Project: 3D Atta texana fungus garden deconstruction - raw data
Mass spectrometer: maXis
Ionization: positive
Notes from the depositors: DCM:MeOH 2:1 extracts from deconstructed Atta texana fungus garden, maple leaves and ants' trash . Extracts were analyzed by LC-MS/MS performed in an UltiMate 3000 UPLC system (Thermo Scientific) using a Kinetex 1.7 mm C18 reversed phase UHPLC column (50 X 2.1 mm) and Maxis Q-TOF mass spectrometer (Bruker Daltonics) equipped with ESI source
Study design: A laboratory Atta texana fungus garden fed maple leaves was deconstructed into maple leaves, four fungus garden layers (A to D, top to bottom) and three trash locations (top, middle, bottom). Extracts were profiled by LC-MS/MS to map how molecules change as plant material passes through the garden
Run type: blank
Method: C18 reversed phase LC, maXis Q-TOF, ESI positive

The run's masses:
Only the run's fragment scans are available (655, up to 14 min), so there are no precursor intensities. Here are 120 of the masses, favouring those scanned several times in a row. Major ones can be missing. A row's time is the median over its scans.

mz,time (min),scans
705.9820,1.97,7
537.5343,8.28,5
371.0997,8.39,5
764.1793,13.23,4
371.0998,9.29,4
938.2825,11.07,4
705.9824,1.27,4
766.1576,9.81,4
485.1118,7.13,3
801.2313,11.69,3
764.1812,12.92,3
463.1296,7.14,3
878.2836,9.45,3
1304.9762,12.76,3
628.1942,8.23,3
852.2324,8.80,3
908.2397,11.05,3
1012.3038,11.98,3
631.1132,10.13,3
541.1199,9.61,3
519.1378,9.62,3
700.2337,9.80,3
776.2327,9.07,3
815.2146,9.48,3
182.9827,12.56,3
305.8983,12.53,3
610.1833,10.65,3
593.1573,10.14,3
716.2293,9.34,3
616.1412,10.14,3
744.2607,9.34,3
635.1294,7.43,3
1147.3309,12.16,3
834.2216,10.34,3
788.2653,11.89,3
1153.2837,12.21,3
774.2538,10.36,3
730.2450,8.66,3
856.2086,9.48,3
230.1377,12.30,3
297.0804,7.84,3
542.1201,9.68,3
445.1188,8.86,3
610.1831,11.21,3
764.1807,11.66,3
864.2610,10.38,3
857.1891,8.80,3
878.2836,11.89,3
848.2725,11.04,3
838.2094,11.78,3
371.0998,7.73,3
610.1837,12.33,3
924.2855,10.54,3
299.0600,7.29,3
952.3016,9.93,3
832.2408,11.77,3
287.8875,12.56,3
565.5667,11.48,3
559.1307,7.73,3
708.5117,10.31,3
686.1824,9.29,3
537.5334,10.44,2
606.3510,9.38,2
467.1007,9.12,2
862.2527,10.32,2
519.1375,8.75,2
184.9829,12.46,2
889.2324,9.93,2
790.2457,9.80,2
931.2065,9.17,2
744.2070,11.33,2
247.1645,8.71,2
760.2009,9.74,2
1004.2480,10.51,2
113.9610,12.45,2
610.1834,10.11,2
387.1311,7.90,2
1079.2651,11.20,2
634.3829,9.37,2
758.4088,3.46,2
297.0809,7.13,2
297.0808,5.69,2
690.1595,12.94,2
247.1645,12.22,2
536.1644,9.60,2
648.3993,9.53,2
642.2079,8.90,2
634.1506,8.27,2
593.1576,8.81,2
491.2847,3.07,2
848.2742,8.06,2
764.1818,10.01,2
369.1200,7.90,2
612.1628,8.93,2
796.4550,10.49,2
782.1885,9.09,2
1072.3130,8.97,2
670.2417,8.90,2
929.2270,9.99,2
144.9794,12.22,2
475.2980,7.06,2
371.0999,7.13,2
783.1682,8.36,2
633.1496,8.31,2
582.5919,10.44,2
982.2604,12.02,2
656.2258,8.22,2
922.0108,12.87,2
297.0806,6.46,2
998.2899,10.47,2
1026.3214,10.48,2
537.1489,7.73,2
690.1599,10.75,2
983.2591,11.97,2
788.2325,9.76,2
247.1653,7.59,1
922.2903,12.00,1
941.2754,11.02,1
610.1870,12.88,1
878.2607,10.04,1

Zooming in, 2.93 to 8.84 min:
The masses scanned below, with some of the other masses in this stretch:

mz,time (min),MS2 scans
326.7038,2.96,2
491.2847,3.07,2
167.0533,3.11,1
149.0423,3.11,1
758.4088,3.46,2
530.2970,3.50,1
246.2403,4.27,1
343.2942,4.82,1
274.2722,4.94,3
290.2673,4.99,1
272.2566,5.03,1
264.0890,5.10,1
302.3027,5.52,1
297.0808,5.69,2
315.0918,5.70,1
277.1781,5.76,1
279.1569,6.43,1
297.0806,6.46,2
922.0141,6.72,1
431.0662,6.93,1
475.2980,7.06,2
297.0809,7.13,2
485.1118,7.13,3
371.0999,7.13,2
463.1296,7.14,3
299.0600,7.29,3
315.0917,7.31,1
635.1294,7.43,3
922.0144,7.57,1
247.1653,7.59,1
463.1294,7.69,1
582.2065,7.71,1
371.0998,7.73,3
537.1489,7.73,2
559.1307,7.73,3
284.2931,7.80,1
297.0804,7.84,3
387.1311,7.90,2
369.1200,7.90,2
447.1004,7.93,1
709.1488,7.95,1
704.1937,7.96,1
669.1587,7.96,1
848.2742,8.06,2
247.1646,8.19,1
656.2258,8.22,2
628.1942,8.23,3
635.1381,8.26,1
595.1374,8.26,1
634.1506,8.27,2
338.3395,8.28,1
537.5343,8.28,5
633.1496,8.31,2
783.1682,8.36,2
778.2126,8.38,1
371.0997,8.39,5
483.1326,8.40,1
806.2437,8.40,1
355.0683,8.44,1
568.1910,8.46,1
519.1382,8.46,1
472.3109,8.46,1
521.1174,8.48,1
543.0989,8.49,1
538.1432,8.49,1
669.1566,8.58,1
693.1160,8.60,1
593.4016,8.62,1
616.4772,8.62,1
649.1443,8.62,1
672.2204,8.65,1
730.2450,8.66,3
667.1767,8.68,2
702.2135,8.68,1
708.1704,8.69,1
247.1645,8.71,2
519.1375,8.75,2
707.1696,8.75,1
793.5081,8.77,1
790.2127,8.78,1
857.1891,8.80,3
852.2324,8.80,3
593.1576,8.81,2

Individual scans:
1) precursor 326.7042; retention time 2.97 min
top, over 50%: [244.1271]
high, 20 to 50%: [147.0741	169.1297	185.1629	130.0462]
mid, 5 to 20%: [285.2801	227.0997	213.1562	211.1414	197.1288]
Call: No confident match or formula.

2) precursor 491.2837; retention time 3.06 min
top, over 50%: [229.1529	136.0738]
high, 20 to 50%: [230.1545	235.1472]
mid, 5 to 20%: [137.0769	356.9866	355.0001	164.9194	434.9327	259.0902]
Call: C25H39N4O6+; most likely C25H38N4O6 as [M+H]+. No structure assigned. Estimated probability 0.83.
Peak formulas, by exact mass:
- m/z 235.1472 C18H19+
Structure candidates for C25H38N4O6 [M+H]+, most likely first:
- tyrosyl-l-valyl-l-prolyl-l-leucine, CC(C)CC(NC(=O)C1CCCN1C(=O)C(NC(=O)C(N)Cc1ccc(O)cc1)C(C)C)C(=O)O: 0.16
- CCC(C)C(NC(=O)C1CCCN1C(=O)C(NC(=O)C(N)Cc1ccc(O)cc1)C(C)C)C(=O)O (in silico): 0.04
- not listed: 0.80

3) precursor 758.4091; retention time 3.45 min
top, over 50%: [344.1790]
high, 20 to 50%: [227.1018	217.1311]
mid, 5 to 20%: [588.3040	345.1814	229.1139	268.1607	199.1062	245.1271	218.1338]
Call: C37H56N7O10+; most likely C37H55N7O10 as [M+H]+. No structure assigned. Estimated probability 0.86.
Peak formulas, by exact mass:
- m/z 199.1062 C7H13N5O2+•
- m/z 227.1018 C10H15N2O4+
- m/z 229.1139 C5H17N4O6+
- m/z 268.1607 C8H22N5O5+
Structure candidates for C37H55N7O10 [M+H]+, most likely first:
- CC(NC(=O)C(N)C(C)C)C(=O)N1CCCC1C(=O)NC(Cc1ccccc1)C(=O)N1CCCC1C(=O)NC(CCC(=O)O)C(=O)NC(C(=O)O)C(C)C (in silico): 0.22
- not listed: 0.78

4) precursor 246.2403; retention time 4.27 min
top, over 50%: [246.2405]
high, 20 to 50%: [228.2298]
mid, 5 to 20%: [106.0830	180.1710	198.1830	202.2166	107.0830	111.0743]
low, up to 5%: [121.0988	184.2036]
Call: Losses from the precursor: H2O to 228.2298.

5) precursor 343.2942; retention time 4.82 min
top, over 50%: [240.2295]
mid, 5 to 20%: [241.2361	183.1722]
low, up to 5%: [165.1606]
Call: Best ion formula, uncertain: C19H39N2O3+. A better scan would help confirm this. Much of the strong signal is not assigned to this ion.

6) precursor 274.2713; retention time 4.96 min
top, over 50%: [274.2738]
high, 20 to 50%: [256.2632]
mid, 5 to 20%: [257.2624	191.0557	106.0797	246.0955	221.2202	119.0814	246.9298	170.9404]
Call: No annotation.

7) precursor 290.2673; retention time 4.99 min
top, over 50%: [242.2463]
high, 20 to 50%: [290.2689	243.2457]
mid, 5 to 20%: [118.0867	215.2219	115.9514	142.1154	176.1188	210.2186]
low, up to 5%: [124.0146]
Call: Best ion formula, uncertain: C16H36NO3+. A better scan would help confirm this.

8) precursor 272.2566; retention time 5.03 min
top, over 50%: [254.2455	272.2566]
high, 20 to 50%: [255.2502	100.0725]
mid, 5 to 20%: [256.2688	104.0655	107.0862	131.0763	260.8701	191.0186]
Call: The ion is C16H34NO2+. A better scan would help confirm this.

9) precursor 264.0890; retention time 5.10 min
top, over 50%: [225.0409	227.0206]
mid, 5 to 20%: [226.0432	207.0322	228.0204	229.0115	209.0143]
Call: Reads as siloxane background ion. Estimated probability 0.95.

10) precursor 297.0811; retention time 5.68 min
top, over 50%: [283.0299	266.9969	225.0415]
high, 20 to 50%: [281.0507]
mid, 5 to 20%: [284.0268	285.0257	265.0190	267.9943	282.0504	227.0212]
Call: Reads as siloxane background ion. A better scan would help confirm this. Estimated probability 0.91.

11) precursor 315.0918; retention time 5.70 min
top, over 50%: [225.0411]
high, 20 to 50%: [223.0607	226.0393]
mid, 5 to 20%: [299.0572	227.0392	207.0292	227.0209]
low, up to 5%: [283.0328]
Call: Reads as siloxane background ion. Estimated probability 0.95.

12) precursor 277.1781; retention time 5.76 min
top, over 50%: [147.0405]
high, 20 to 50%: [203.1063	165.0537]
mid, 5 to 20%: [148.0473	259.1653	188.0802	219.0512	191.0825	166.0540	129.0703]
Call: The ion is C17H25O3+. A better scan would help confirm this. Much of the strong signal is not assigned to this ion.

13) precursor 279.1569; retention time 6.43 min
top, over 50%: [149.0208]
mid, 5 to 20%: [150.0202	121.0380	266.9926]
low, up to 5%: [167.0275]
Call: The ion is C16H23O4+. A better scan would help confirm this. Much of the strong signal is not assigned to this ion.

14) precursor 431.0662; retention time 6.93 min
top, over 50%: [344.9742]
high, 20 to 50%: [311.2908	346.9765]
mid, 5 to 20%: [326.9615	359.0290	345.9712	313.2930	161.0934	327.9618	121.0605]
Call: Reads as inorganic or metal-containing ion. A better scan would help confirm this. Estimated probability 0.59.

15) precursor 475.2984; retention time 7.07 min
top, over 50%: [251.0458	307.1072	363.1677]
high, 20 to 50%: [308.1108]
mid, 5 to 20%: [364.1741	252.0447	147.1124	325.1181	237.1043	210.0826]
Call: Best ion formula, uncertain: C28H44O4P+. A better scan would help confirm this.

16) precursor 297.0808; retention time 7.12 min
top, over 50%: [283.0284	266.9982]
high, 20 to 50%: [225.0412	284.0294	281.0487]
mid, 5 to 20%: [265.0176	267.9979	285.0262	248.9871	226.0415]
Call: Reads as metal adduct ion. A better scan would help confirm this. Estimated probability 0.70.

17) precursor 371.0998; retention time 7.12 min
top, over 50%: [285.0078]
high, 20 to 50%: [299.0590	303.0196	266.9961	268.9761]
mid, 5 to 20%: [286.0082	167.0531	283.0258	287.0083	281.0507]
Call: Reads as siloxane background ion. Estimated probability 0.95.

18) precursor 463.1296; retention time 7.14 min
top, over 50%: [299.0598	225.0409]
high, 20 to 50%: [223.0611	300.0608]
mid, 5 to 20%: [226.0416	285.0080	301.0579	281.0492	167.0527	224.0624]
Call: Unknown.

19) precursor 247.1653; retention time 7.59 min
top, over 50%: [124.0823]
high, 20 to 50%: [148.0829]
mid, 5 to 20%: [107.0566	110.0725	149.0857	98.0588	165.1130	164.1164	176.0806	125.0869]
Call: The ion is C12H19N6+. A better scan would help confirm this. Much of the strong signal is not assigned to this ion.

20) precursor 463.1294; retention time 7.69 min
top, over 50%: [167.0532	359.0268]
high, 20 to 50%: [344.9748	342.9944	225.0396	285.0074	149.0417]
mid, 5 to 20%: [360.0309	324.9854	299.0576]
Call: Reads as siloxane background ion. Estimated probability 0.95.

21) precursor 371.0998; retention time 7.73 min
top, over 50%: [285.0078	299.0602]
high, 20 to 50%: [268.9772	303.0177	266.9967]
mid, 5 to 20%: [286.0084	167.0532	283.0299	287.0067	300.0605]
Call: Reads as siloxane background ion. Estimated probability 0.95.

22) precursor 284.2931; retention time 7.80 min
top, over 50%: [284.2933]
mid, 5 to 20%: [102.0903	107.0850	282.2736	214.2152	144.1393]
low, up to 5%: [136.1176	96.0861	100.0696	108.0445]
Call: The ion is C18H38NO+. A better scan would help confirm this.

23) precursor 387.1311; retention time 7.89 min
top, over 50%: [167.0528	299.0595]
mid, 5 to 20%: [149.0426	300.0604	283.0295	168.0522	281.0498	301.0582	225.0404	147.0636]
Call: Reads as siloxane background ion. Estimated probability 0.95.

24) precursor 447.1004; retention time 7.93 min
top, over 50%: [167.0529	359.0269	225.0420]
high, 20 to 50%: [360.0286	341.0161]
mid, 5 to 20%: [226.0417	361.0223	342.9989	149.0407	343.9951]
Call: Reads as siloxane background ion. Estimated probability 0.95.

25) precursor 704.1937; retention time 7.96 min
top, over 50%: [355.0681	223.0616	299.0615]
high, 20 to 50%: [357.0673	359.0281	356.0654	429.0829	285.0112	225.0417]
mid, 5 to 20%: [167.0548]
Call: Reads as siloxane background ion. Estimated probability 0.95.

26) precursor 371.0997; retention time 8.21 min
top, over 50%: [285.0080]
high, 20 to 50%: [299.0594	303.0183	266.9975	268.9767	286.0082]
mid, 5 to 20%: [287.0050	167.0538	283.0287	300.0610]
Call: Reads as siloxane background ion. Estimated probability 0.95.

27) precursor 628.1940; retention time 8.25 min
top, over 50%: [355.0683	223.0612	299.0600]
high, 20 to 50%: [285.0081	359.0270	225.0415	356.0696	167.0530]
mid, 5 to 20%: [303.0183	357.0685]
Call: Reads as siloxane background ion. Estimated probability 0.95.

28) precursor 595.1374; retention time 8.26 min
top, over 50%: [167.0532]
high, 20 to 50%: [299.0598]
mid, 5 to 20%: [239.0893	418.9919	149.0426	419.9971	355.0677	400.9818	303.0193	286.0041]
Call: Reads as siloxane background ion. A better scan would help confirm this. Estimated probability 0.93.

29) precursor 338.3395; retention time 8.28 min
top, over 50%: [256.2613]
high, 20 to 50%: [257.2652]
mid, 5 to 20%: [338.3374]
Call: The ion is C22H44NO+. A better scan would help confirm this.

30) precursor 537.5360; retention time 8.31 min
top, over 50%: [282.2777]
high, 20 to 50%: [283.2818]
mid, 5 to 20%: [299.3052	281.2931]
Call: C34H69N2O2+; most likely C34H68N2O2 as [M+H]+. No structure assigned. A better scan would help confirm this. Estimated probability 0.71.
Peak formulas, by exact mass:
- m/z 282.2777 C18H36NO+
- m/z 299.3052 C18H39N2O+
Structure candidates for C34H68N2O2 [M+H]+, most likely first:
- N-[2-(hexadecanoylamino)ethyl]hexadecanamide, CCCCCCCCCCCCCCCC(=O)NCCNC(=O)CCCCCCCCCCCCCCC: 0.28
- 2-hexyl-N-[2-(2-hexyldecanoylamino)ethyl]decanamide, CCCCCCCCC(CCCCCC)C(=O)NCCNC(=O)C(CCCCCC)CCCCCCCC: 0.03
- not listed: 0.69

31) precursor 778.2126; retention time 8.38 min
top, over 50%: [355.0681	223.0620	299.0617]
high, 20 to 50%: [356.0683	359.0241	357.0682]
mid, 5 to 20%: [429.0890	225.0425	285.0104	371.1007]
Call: Reads as siloxane background ion. Estimated probability 0.95.

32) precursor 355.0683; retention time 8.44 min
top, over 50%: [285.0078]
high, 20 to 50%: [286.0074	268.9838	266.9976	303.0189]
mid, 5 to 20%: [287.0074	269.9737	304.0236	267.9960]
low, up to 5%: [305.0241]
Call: Reads as siloxane background ion. Estimated probability 0.95.

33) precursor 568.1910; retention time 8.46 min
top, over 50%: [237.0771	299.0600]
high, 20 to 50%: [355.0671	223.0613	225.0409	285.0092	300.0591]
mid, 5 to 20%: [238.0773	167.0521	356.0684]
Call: Reads as siloxane background ion. Estimated probability 0.95.

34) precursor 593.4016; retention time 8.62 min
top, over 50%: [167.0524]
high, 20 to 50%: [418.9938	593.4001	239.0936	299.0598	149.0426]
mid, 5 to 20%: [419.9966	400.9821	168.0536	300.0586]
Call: Reads as siloxane background ion. Estimated probability 0.95.

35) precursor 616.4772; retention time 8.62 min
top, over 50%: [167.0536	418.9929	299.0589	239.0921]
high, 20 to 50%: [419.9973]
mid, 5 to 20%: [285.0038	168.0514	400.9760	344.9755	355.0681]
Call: Reads as siloxane background ion. Estimated probability 0.95.

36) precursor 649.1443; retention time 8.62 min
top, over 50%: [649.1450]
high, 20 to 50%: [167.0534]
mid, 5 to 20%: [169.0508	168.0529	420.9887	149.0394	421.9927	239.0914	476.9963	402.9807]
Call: Reads as siloxane background ion. A better scan would help confirm this. Estimated probability 0.93.

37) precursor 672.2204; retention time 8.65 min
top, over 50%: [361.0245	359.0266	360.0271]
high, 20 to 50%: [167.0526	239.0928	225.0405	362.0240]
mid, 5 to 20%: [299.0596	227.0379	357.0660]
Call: Unassigned.

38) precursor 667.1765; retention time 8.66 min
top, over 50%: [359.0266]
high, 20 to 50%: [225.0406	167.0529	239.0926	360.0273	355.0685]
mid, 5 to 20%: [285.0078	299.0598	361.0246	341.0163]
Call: Reads as siloxane background ion. Estimated probability 0.95.

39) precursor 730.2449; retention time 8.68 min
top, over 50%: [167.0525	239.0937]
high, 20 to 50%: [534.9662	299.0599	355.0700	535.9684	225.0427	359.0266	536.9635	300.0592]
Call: Reads as siloxane background ion. Estimated probability 0.95.

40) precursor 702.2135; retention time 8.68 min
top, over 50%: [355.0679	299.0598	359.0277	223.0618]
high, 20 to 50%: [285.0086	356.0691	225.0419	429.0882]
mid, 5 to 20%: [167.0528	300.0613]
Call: Reads as siloxane background ion. Estimated probability 0.95.

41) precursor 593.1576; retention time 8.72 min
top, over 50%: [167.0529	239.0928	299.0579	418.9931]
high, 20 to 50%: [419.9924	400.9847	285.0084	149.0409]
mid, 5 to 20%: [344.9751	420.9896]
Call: Reads as siloxane background ion. A better scan would help confirm this. Estimated probability 0.93.

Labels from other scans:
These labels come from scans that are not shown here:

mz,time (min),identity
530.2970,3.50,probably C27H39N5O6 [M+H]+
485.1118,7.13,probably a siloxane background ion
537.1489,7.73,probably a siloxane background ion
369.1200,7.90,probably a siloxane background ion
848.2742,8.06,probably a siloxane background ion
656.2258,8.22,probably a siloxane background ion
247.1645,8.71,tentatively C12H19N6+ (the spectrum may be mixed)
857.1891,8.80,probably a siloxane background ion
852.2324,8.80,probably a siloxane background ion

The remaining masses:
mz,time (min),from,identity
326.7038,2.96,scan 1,unassigned
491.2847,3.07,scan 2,probably C25H38N4O6 [M+H]+
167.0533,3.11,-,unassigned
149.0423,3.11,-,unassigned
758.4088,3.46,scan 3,probably C37H55N7O10 [M+H]+
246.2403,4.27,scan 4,unassigned
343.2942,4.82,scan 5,tentatively C19H39N2O3+ (the spectrum may be mixed)
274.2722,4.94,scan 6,unassigned
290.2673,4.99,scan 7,tentatively C16H36NO3+
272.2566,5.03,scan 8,probably C16H34NO2+
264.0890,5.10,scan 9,probably a siloxane background ion
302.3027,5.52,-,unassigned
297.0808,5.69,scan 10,probably a siloxane background ion
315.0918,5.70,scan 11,probably a siloxane background ion
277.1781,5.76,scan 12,probably C17H25O3+ (the spectrum may be mixed)
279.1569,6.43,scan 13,probably C16H23O4+ (the spectrum may be mixed)
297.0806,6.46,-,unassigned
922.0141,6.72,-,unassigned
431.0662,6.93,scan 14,probably an inorganic or metal-containing ion
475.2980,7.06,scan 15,tentatively C28H44O4P+
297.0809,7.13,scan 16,probably a metal adduct ion
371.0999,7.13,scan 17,probably a siloxane background ion
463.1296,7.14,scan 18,unassigned
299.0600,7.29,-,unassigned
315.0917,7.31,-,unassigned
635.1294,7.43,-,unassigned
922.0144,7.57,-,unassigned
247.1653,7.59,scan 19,probably C12H19N6+ (the spectrum may be mixed)
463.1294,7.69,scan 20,probably a siloxane background ion
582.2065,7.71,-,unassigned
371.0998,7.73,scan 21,probably a siloxane background ion
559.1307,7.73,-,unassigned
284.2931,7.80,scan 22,probably C18H38NO+
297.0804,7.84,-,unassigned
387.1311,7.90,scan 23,probably a siloxane background ion
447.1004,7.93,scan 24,probably a siloxane background ion
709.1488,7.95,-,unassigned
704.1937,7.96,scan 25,probably a siloxane background ion
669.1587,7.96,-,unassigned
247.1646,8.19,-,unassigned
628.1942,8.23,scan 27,probably a siloxane background ion
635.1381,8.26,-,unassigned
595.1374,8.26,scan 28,probably a siloxane background ion
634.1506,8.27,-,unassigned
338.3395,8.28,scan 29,probably C22H44NO+
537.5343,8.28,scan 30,probably C34H68N2O2 [M+H]+
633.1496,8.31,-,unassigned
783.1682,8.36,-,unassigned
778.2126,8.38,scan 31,probably a siloxane background ion
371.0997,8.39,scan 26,probably a siloxane background ion
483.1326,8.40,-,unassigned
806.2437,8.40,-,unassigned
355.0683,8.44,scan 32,probably a siloxane background ion
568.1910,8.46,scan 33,probably a siloxane background ion
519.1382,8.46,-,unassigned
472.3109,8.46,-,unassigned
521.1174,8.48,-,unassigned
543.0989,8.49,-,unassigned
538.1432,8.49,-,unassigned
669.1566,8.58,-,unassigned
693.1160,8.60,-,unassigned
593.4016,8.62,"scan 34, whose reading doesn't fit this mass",unassigned
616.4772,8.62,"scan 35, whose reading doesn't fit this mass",unassigned
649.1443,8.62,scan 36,probably a siloxane background ion
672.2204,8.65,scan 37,unassigned
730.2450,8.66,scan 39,probably a siloxane background ion
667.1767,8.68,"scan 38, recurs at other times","probably a siloxane background ion (perhaps background, or a peak's tail)"
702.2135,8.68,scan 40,probably a siloxane background ion
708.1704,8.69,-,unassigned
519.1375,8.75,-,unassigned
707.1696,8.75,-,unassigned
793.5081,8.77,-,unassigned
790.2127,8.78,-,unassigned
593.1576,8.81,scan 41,probably a siloxane background ion